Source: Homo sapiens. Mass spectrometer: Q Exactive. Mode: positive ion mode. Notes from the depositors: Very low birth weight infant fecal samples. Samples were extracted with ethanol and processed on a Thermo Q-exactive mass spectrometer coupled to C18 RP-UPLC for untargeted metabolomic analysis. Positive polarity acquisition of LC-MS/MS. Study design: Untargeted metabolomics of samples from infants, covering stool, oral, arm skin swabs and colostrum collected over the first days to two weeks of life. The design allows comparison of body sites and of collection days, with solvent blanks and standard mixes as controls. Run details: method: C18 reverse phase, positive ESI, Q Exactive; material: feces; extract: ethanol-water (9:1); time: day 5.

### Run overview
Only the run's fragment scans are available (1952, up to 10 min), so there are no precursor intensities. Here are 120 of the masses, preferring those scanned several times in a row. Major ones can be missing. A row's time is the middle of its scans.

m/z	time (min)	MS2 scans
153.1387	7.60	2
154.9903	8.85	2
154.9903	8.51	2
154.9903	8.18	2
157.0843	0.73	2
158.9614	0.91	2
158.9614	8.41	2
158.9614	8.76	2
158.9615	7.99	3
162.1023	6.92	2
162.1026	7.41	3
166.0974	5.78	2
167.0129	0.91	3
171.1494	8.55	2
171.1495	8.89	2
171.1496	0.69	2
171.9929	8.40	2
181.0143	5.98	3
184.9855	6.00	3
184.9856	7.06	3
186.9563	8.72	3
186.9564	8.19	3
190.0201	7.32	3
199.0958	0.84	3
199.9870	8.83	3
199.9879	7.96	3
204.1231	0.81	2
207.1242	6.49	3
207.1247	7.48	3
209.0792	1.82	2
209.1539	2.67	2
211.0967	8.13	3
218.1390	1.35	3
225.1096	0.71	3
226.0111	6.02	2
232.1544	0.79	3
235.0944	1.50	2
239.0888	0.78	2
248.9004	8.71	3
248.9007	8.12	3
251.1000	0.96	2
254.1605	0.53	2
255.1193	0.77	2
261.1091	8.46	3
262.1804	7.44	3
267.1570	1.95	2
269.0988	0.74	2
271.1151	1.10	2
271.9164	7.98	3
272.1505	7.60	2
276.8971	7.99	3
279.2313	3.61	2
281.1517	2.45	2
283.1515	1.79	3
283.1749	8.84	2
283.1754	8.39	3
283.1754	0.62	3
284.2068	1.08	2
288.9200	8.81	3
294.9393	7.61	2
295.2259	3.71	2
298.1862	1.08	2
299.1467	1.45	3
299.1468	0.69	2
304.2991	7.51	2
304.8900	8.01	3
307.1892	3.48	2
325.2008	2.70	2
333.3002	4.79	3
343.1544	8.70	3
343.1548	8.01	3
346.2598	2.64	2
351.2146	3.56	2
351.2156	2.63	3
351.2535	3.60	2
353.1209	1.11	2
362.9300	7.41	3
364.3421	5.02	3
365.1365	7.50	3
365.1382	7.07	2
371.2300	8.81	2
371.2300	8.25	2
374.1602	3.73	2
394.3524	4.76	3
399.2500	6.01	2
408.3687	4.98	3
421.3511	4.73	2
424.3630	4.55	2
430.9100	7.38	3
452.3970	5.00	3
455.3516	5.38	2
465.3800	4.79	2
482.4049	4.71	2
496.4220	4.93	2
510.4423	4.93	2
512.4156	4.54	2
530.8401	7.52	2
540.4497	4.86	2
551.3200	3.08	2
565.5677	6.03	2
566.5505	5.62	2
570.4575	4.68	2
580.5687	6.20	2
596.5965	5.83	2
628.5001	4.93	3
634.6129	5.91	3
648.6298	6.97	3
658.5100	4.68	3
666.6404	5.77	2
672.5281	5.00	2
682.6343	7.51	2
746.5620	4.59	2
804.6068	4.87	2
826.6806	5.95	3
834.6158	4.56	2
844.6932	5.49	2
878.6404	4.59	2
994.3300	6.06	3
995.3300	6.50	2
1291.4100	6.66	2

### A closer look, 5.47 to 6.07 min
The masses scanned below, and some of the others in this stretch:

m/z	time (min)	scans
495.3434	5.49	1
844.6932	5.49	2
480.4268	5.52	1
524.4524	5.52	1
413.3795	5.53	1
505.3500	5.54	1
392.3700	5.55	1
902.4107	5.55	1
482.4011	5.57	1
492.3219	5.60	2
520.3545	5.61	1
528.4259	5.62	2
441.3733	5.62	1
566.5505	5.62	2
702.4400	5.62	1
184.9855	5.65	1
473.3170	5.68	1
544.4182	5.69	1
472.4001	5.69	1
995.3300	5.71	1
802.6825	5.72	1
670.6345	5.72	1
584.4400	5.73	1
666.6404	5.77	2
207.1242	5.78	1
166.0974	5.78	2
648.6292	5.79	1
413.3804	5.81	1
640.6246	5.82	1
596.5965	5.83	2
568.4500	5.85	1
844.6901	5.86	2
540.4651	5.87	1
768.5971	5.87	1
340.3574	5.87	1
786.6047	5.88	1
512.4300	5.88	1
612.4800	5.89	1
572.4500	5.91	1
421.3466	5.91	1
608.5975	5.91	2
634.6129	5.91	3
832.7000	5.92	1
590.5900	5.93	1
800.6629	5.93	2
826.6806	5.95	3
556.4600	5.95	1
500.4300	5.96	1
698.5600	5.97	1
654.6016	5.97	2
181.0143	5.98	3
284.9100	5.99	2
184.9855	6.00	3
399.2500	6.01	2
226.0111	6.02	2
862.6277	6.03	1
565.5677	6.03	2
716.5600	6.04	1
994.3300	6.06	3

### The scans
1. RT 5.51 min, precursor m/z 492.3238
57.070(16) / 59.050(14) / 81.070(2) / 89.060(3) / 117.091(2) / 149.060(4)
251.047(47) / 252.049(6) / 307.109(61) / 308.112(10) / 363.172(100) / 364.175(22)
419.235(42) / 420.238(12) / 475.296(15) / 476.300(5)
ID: Tentatively bis(2,4-ditert-butylphenyl) hydrogen phosphate, CC(C)(C)c1ccc(OP(=O)(O)Oc2ccc(C(C)(C)C)cc2C(C)(C)C)c(C(C)(C)C)c1 (C28H43O4P, [M+NH4]+). Class: Organic phosphoric acids and derivatives.
Peaks: m/z 57.070 C4H9+ | m/z 59.050 C3H7O+ | m/z 251.047 C12H12O4P+ | m/z 307.109 C16H20O4P+ loss of C12H27N | m/z 363.172 C20H28O4P+ loss of C8H19N | m/z 419.235 C24H36O4P+ loss of C4H11N | m/z 475.296 C28H44O4P+ loss of NH3
Candidates for C28H43O4P [M+NH4]+, with the chance of each: 64% bis(2,4-ditert-butylphenyl) hydrogen phosphate, CC(C)(C)c1ccc(OP(=O)(O)Oc2ccc(C(C)(C)C)cc2C(C)(C)C)c(C(C)(C)C)c1 | 4% bis(2,6-ditert-butylphenyl) hydrogen phosphate, CC(C)(C)c1cccc(C(C)(C)C)c1OP(=O)(O)Oc1c(C(C)(C)C)cccc1C(C)(C)C | 3% bis(3,5-ditert-butylphenyl) hydrogen phosphate, CC(C)(C)c1cc(OP(=O)(O)Oc2cc(C(C)(C)C)cc(C(C)(C)C)c2)cc(C(C)(C)C)c1 | 29% something else

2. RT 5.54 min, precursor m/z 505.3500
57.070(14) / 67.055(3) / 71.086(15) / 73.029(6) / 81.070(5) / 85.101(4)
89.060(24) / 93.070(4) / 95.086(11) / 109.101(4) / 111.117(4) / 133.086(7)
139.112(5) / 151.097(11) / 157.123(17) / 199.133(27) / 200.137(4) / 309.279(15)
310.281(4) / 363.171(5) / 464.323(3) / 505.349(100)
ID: Ion C28H50NaO6+, likely [M+Na]+ of C28H50O6; structure open. This ion alone may not settle the call.
Peaks: m/z 57.070 C4H9+ | m/z 67.055 C5H7+ | m/z 71.086 C5H11+ | m/z 73.029 C3H5O2+ | m/z 81.070 C6H9+ | m/z 85.101 C6H13+ | m/z 93.070 C7H9+ | m/z 95.086 C7H11+ | m/z 109.101 C8H13+ | m/z 111.117 C8H15+ | m/z 139.112 C9H15O+ | m/z 151.097 C6H15O4+ | m/z 157.123 C9H17O2+ | m/z 199.133 C11H19O3+ | m/z 309.279 C20H37O2+ loss of C8H13NaO4 | m/z 505.349 C28H50NaO6+ (precursor)

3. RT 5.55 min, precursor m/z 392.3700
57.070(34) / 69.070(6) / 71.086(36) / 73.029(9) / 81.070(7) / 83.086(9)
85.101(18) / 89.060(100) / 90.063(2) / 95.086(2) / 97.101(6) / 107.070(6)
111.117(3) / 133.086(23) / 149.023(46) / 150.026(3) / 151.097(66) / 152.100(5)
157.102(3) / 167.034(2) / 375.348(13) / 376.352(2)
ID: Tentatively 2-[2-(2-hexadecoxyethoxy)ethoxy]ethanol, CCCCCCCCCCCCCCCCOCCOCCOCCO or a related isomer (C22H46O4, [M+NH4]+).
Peaks: m/z 57.070 C4H9+ | m/z 69.070 C5H9+ | m/z 71.086 C5H11+ | m/z 73.029 C3H5O2+ | m/z 81.070 C6H9+ | m/z 83.086 C6H11+ | m/z 85.101 C6H13+ | m/z 97.101 C7H13+ | m/z 107.070 C4H11O3+ | m/z 151.097 C6H15O4+ | m/z 375.348 C22H47O4+ loss of NH3

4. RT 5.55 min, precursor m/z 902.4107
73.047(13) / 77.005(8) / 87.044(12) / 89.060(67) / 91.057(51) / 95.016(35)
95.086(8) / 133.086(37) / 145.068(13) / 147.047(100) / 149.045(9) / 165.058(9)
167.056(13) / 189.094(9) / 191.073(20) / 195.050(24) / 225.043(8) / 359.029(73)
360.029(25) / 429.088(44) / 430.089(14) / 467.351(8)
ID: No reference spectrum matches. Formula: undetermined. Low-mass fragments fit 95.086 C7H11+, 89.060 C4H9O2+, 87.044 C4H7O2+. Possible markers: 89.060 (polyethylene glycol unit).

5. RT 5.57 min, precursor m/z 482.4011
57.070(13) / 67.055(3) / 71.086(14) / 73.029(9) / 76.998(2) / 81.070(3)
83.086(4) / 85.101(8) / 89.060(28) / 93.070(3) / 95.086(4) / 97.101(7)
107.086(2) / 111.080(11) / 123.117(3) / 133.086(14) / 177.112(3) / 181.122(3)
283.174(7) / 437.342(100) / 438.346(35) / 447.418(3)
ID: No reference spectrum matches. Formula: undetermined. Precursor loses C2H7N to 437.342. Low-mass fragments fit 97.101 C7H13+, 89.060 C4H9O2+, 85.101 C6H13+, 73.029 C3H5O2+, 71.086 C5H11+, 57.070 C4H9+. Possible markers: 89.060 (polyethylene glycol unit).

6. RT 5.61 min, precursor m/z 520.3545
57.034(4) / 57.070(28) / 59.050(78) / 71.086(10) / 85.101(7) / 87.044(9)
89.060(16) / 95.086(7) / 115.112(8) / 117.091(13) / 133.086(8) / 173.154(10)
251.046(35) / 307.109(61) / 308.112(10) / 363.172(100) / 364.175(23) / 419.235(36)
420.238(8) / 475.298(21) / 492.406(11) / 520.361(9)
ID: Tentative composition C30H51NO4P+. A better scan would help confirm this.
Peaks: m/z 57.034 C3H5O+ | m/z 57.070 C4H9+ | m/z 59.050 C3H7O+ | m/z 71.086 C5H11+ | m/z 85.101 C6H13+ | m/z 95.086 C7H11+ | m/z 115.112 C7H15O+ | m/z 251.046 C12H12O4P+ | m/z 307.109 C16H20O4P+ | m/z 363.172 C20H28O4P+ loss of C10H23N | m/z 419.235 C24H36O4P+ loss of C6H15N | m/z 475.298 C28H44O4P+ loss of C2H7N | m/z 520.361 C30H51NO4P+ (precursor)
Candidates for C30H47O4P [M+NH4]+, with the chance of each: 28% bis(2,4-ditert-butylphenyl) ethyl phosphate, CCOP(=O)(Oc1ccc(C(C)(C)C)cc1C(C)(C)C)Oc1ccc(C(C)(C)C)cc1C(C)(C)C | 72% something else

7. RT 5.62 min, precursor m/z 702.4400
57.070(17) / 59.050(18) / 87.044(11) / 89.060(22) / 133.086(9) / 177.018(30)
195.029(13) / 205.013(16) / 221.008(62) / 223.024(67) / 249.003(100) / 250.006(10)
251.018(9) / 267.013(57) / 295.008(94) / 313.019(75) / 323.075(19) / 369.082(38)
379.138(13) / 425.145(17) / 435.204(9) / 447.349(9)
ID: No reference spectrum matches. Formula: undetermined. Low-mass fragments fit 89.060 C4H9O2+, 87.044 C4H7O2+, 59.050 C3H7O+, 57.070 C4H9+. Possible markers: 89.060 (polyethylene glycol unit).

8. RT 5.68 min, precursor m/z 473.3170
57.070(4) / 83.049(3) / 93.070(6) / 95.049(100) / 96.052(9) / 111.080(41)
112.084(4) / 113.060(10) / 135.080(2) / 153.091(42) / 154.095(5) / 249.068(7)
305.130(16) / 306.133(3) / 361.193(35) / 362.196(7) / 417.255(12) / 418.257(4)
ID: The ion is C29H46O3P+. A better scan would help confirm this.

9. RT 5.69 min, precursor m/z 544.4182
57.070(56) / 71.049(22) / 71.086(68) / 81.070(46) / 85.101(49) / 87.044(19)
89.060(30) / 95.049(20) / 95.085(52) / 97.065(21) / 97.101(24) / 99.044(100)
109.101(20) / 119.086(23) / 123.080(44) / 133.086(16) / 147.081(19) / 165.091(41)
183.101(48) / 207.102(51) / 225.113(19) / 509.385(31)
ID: Ion C30H58NO7+, likely [M+NH4]+ of C30H54O7; structure open.
Peaks: m/z 57.070 C4H9+ | m/z 71.049 C4H7O+ | m/z 71.086 C5H11+ | m/z 81.070 C6H9+ | m/z 85.101 C6H13+ | m/z 87.044 C4H7O2+ | m/z 95.049 C6H7O+ | m/z 95.085 C7H11+ | m/z 97.065 C6H9O+ | m/z 97.101 C7H13+ | m/z 99.044 C5H7O2+ | m/z 109.101 C8H13+ | m/z 119.086 C9H11+ | m/z 123.080 C8H11O+ | m/z 147.081 C10H11O+ | m/z 165.091 C10H13O2+ | m/z 183.101 C10H15O3+ | m/z 207.102 C12H15O3+ | m/z 225.113 C12H17O4+ | m/z 509.385 C30H53O6+ loss of H2O + NH3

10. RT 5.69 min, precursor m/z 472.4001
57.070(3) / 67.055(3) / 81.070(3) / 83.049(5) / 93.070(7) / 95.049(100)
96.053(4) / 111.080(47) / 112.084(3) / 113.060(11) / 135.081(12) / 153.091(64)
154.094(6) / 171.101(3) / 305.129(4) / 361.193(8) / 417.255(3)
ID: Ion C27H54NO5+, likely [M+NH4]+ of C27H50O5; structure open. A better scan would help confirm this.
Peaks: m/z 83.049 C5H7O+ | m/z 93.070 C7H9+ | m/z 95.049 C6H7O+ | m/z 111.080 C7H11O+ | m/z 113.060 C6H9O2+ | m/z 135.081 C9H11O+ | m/z 153.091 C9H13O2+

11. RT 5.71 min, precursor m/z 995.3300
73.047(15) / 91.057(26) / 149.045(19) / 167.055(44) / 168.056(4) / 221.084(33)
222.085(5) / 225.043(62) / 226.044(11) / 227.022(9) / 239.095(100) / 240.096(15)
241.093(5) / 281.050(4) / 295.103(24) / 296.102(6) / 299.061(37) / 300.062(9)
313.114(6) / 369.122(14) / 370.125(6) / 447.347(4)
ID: Likely siloxane background ion.

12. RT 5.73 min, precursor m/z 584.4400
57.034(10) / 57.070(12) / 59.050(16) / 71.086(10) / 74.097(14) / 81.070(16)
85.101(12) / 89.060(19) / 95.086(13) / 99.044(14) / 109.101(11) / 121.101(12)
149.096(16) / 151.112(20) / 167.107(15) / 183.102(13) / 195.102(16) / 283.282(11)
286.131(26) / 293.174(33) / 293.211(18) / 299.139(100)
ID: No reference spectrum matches. Formula: undetermined. Low-mass fragments fit 121.101 C9H13+, 109.101 C8H13+, 95.086 C7H11+, 89.060 C4H9O2+, 85.101 C6H13+, 81.070 C6H9+, 74.097 C4H12N+, 71.086 C5H11+, 59.050 C3H7O+, 57.070 C4H9+, 57.034 C3H5O+. Possible markers: 89.060 (polyethylene glycol unit).

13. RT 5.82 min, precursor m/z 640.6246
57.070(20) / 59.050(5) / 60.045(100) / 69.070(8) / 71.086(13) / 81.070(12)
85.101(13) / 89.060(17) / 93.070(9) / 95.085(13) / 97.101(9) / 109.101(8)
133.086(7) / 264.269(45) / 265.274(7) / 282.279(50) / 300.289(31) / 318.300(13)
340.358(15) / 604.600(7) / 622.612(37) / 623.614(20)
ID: A weak lead: Cer 40:0;O3, C40H81NO4, [M+H]+.
Peaks: m/z 57.070 C4H9+ | m/z 59.050 C3H7O+ | m/z 60.045 C2H6NO+ | m/z 69.070 C5H9+ | m/z 71.086 C5H11+ | m/z 81.070 C6H9+ | m/z 85.101 C6H13+ | m/z 93.070 C7H9+ | m/z 95.085 C7H11+ | m/z 97.101 C7H13+ | m/z 109.101 C8H13+ | m/z 264.269 C18H34N+ | m/z 282.279 C18H36NO+ | m/z 300.289 C18H38NO2+ | m/z 318.300 C18H40NO3+ | m/z 340.358 C22H46NO+ | m/z 604.600 C40H78NO2+ loss of 2 H2O | m/z 622.612 C40H80NO3+ loss of H2O

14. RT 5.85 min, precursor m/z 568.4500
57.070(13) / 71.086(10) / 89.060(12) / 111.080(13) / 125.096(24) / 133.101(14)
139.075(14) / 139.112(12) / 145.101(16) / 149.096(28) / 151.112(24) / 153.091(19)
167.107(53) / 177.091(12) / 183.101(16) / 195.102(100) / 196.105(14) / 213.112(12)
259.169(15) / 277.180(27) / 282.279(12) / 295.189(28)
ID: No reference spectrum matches. Ranked ion formulas (unconfirmed): C33H63NO4P+, score 0.14. Low-mass fragments fit 145.101 C11H13+, 133.101 C10H13+, 89.060 C4H9O2+, 71.086 C5H11+, 57.070 C4H9+.

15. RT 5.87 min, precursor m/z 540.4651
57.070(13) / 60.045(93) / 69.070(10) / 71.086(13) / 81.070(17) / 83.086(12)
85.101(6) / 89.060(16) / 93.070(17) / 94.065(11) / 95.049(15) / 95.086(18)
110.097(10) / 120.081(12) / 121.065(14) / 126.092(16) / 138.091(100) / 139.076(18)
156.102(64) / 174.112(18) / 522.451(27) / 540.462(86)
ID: Tentative composition C32H62NO5+. This ion alone may not settle the call.
Peaks: m/z 57.070 C4H9+ | m/z 69.070 C5H9+ | m/z 71.086 C5H11+ | m/z 81.070 C6H9+ | m/z 83.086 C6H11+ | m/z 85.101 C6H13+ | m/z 93.070 C7H9+ | m/z 95.049 C6H7O+ | m/z 95.086 C7H11+ | m/z 121.065 C8H9O+ | m/z 139.076 C8H11O2+ | m/z 156.102 C8H14NO2+ | m/z 174.112 C8H16NO3+ | m/z 522.451 C32H60NO4+ loss of H2O | m/z 540.462 C32H62NO5+ (precursor)

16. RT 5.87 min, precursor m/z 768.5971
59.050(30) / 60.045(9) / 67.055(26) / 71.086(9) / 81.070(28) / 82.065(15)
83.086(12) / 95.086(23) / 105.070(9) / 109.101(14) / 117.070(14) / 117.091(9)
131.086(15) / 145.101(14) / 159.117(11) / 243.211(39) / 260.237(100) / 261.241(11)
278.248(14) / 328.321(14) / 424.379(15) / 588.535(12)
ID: A weak lead: HexCer 38:3;O3, C44H81NO9, [M+H]+. A better scan would help confirm this.
Peaks: m/z 59.050 C3H7O+ | m/z 60.045 C2H6NO+ | m/z 67.055 C5H7+ | m/z 71.086 C5H11+ | m/z 81.070 C6H9+ | m/z 82.065 C5H8N+ | m/z 83.086 C6H11+ | m/z 95.086 C7H11+ | m/z 105.070 C8H9+ | m/z 109.101 C8H13+ | m/z 117.070 C9H9+ | m/z 117.091 C6H13O2+ | m/z 131.086 C10H11+ | m/z 145.101 C11H13+ | m/z 159.117 C12H15+ | m/z 243.211 C18H27+ | m/z 260.237 C18H30N+ | m/z 278.248 C18H32NO+ | m/z 328.321 C20H42NO2+ | m/z 424.379 C26H50NO3+ | m/z 588.535 C38H70NO3+ loss of C6H12O6

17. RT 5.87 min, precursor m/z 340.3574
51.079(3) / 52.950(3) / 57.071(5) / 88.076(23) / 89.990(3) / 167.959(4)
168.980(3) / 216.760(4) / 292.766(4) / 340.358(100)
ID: Tentative composition C22H46NO+.
Peaks: m/z 57.071 C4H9+ | m/z 88.076 C4H10NO+ | m/z 340.358 C22H46NO+ (precursor)
Candidates for C22H45NO [M+H]+, with the chance of each: 27% Docosanamide, CCCCCCCCCCCCCCCCCCCCCC(N)=O | 8% 4-octadecylmorpholine, CCCCCCCCCCCCCCCCCCN1CCOCC1 | 5% 4-(16-methylheptadecyl)morpholine, CC(C)CCCCCCCCCCCCCCCN1CCOCC1 | 60% something else

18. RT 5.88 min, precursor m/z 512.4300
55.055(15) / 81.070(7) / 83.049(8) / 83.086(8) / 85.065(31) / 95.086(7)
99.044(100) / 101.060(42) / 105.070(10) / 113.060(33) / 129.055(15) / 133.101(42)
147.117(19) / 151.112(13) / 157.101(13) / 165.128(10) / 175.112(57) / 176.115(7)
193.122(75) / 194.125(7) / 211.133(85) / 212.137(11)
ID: Ion C30H58NO5+, likely [M+NH4]+ of C30H54O5; structure open.
Peaks: m/z 55.055 C4H7+ | m/z 81.070 C6H9+ | m/z 83.049 C5H7O+ | m/z 83.086 C6H11+ | m/z 85.065 C5H9O+ | m/z 95.086 C7H11+ | m/z 99.044 C5H7O2+ | m/z 101.060 C5H9O2+ | m/z 105.070 C8H9+ | m/z 113.060 C6H9O2+ | m/z 129.055 C6H9O3+ | m/z 133.101 C10H13+ | m/z 147.117 C11H15+ | m/z 151.112 C10H15O+ | m/z 157.101 C12H13+ | m/z 165.128 C11H17O+ | m/z 175.112 C12H15O+ | m/z 193.122 C12H17O2+ | m/z 211.133 C12H19O3+

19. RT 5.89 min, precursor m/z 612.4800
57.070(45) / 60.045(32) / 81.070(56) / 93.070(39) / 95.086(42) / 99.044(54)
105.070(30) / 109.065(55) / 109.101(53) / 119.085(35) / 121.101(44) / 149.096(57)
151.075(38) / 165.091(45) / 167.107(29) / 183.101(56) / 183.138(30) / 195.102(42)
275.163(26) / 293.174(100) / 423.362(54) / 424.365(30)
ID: Tentative composition C35H66NO7+.
Peaks: m/z 57.070 C4H9+ | m/z 81.070 C6H9+ | m/z 93.070 C7H9+ | m/z 95.086 C7H11+ | m/z 99.044 C5H7O2+ | m/z 105.070 C8H9+ | m/z 109.065 C7H9O+ | m/z 109.101 C8H13+ | m/z 119.085 C9H11+ | m/z 121.101 C9H13+ | m/z 149.096 C10H13O+ | m/z 151.075 C9H11O2+ | m/z 165.091 C10H13O2+ | m/z 167.107 C10H15O2+ | m/z 183.101 C10H15O3+ | m/z 183.138 C11H19O2+ | m/z 195.102 C11H15O3+ | m/z 275.163 C17H23O3+ | m/z 293.174 C17H25O4+

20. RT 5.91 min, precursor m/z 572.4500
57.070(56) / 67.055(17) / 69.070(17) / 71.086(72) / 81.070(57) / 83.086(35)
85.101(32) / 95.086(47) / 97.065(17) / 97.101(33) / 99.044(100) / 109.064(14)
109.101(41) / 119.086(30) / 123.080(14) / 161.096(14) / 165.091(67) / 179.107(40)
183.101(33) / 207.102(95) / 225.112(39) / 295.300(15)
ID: Tentative composition C32H62NO7+.
Peaks: m/z 57.070 C4H9+ | m/z 67.055 C5H7+ | m/z 69.070 C5H9+ | m/z 71.086 C5H11+ | m/z 81.070 C6H9+ | m/z 83.086 C6H11+ | m/z 85.101 C6H13+ | m/z 95.086 C7H11+ | m/z 97.065 C6H9O+ | m/z 97.101 C7H13+ | m/z 99.044 C5H7O2+ | m/z 109.064 C7H9O+ | m/z 109.101 C8H13+ | m/z 119.086 C9H11+ | m/z 123.080 C8H11O+ | m/z 161.096 C11H13O+ | m/z 165.091 C10H13O2+ | m/z 179.107 C11H15O2+ | m/z 183.101 C10H15O3+ | m/z 207.102 C12H15O3+ | m/z 225.112 C12H17O4+ | m/z 295.300 C20H39O+

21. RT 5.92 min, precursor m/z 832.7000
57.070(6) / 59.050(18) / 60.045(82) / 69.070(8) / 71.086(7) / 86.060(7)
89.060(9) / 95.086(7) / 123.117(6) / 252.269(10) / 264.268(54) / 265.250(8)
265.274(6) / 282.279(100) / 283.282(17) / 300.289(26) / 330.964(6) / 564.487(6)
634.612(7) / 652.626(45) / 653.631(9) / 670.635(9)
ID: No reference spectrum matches. Formula: undetermined. Low-mass fragments fit 123.117 C9H15+, 95.086 C7H11+, 89.060 C4H9O2+, 86.060 C4H8NO+, 71.086 C5H11+, 69.070 C5H9+, 60.045 C2H6NO+, 59.050 C3H7O+, 57.070 C4H9+.

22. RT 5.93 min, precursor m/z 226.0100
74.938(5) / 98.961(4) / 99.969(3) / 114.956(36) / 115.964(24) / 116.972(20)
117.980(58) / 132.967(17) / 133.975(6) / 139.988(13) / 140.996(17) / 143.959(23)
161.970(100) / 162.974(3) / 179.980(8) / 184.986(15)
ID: Likely inorganic or metal-containing ion.

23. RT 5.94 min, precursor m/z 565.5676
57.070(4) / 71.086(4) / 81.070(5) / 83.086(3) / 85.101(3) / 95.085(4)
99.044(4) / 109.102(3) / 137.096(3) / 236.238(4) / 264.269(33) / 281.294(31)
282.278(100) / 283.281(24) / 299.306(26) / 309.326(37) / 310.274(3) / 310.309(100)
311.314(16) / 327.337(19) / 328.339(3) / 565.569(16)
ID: [M+H]+ of C36H72N2O2; probably N-[2-(hexadecanoylamino)ethyl]octadecanamide, CCCCCCCCCCCCCCCCCC(=O)NCCNC(=O)CCCCCCCCCCCCCCC or a near isomer.
Peaks: m/z 81.070 C6H9+ | m/z 95.085 C7H11+ | m/z 264.269 C18H34N+ | m/z 281.294 C18H37N2+ | m/z 282.278 C18H36NO+ | m/z 299.306 C18H39N2O+ | m/z 309.326 C20H41N2+ | m/z 310.309 C20H40NO+ | m/z 327.337 C20H43N2O+ | m/z 565.569 C36H73N2O2+ (precursor)

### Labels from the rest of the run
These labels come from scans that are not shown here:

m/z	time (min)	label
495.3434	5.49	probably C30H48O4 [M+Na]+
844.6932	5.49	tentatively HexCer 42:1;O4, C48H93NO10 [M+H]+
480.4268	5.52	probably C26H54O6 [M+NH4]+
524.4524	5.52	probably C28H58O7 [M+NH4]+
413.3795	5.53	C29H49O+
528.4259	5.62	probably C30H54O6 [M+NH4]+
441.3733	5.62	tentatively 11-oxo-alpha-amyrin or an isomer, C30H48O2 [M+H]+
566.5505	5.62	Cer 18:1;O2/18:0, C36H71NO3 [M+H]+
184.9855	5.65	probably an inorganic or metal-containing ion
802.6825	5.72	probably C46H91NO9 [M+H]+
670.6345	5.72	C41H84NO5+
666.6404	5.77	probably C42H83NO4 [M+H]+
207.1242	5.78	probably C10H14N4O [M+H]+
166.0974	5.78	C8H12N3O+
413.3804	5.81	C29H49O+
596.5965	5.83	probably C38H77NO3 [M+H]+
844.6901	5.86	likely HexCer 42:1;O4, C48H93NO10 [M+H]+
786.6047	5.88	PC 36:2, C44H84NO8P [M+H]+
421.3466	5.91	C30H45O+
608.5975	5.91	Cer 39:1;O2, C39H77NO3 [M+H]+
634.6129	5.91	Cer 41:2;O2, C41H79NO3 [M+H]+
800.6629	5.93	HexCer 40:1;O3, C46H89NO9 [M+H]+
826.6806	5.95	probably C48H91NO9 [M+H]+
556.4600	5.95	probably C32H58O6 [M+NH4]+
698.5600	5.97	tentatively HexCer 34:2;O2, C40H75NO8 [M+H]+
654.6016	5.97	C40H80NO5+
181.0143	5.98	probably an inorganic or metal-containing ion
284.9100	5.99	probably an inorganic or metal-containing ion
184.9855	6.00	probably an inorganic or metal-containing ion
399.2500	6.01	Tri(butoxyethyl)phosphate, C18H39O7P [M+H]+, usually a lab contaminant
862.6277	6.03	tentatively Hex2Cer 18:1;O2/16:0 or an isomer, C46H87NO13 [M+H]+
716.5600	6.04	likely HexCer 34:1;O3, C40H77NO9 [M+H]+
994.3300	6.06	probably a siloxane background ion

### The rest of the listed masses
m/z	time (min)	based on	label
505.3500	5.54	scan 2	probably C28H50O6 [M+Na]+
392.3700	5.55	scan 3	tentatively 2-[2-(2-hexadecoxyethoxy)ethoxy]ethanol or an isomer, C22H46O4 [M+NH4]+, usually a lab contaminant
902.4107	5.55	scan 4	unknown
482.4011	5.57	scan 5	unknown
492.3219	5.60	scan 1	tentatively bis(2,4-ditert-butylphenyl) hydrogen phosphate, C28H43O4P [M+NH4]+, usually a lab contaminant
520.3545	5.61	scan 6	tentatively C30H51NO4P+
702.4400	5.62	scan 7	unknown
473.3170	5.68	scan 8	probably C29H46O3P+
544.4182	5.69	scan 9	probably C30H54O7 [M+NH4]+
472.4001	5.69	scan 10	probably C27H50O5 [M+NH4]+
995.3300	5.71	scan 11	probably a siloxane background ion
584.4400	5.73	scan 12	unknown
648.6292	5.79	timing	probably [M+H-H2O]+ of the molecule that gives 666.6404 (C42H83NO4)
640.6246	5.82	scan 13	tentatively Cer 40:0;O3, C40H81NO4 [M+H]+
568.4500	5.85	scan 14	unknown
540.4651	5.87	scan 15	tentatively C32H62NO5+
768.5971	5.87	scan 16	tentatively HexCer 38:3;O3, C44H81NO9 [M+H]+
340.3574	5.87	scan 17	tentatively C22H46NO+
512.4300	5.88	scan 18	probably C30H54O5 [M+NH4]+
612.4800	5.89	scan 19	tentatively C35H66NO7+
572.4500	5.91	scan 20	tentatively C32H62NO7+
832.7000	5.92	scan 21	unknown
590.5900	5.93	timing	probably [M+H-H2O]+ of the molecule that gives 608.5975 (Cer 39:1;O2)
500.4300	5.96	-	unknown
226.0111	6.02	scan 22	probably an inorganic or metal-containing ion
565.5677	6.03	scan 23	likely N-[2-(hexadecanoylamino)ethyl]octadecanamide or an isomer, C36H72N2O2 [M+H]+, usually a lab contaminant

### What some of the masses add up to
- At 5.77 min, 2 masses probably come from one molecule, C42H83NO4: 666.6404 [M+H]+ and 648.6292 [M+H-H2O]+.
- At 5.91 min, 2 masses probably come from one molecule, Cer 39:1;O2 (C39H77NO3): 608.5975 [M+H]+ and 590.5900 [M+H-H2O]+.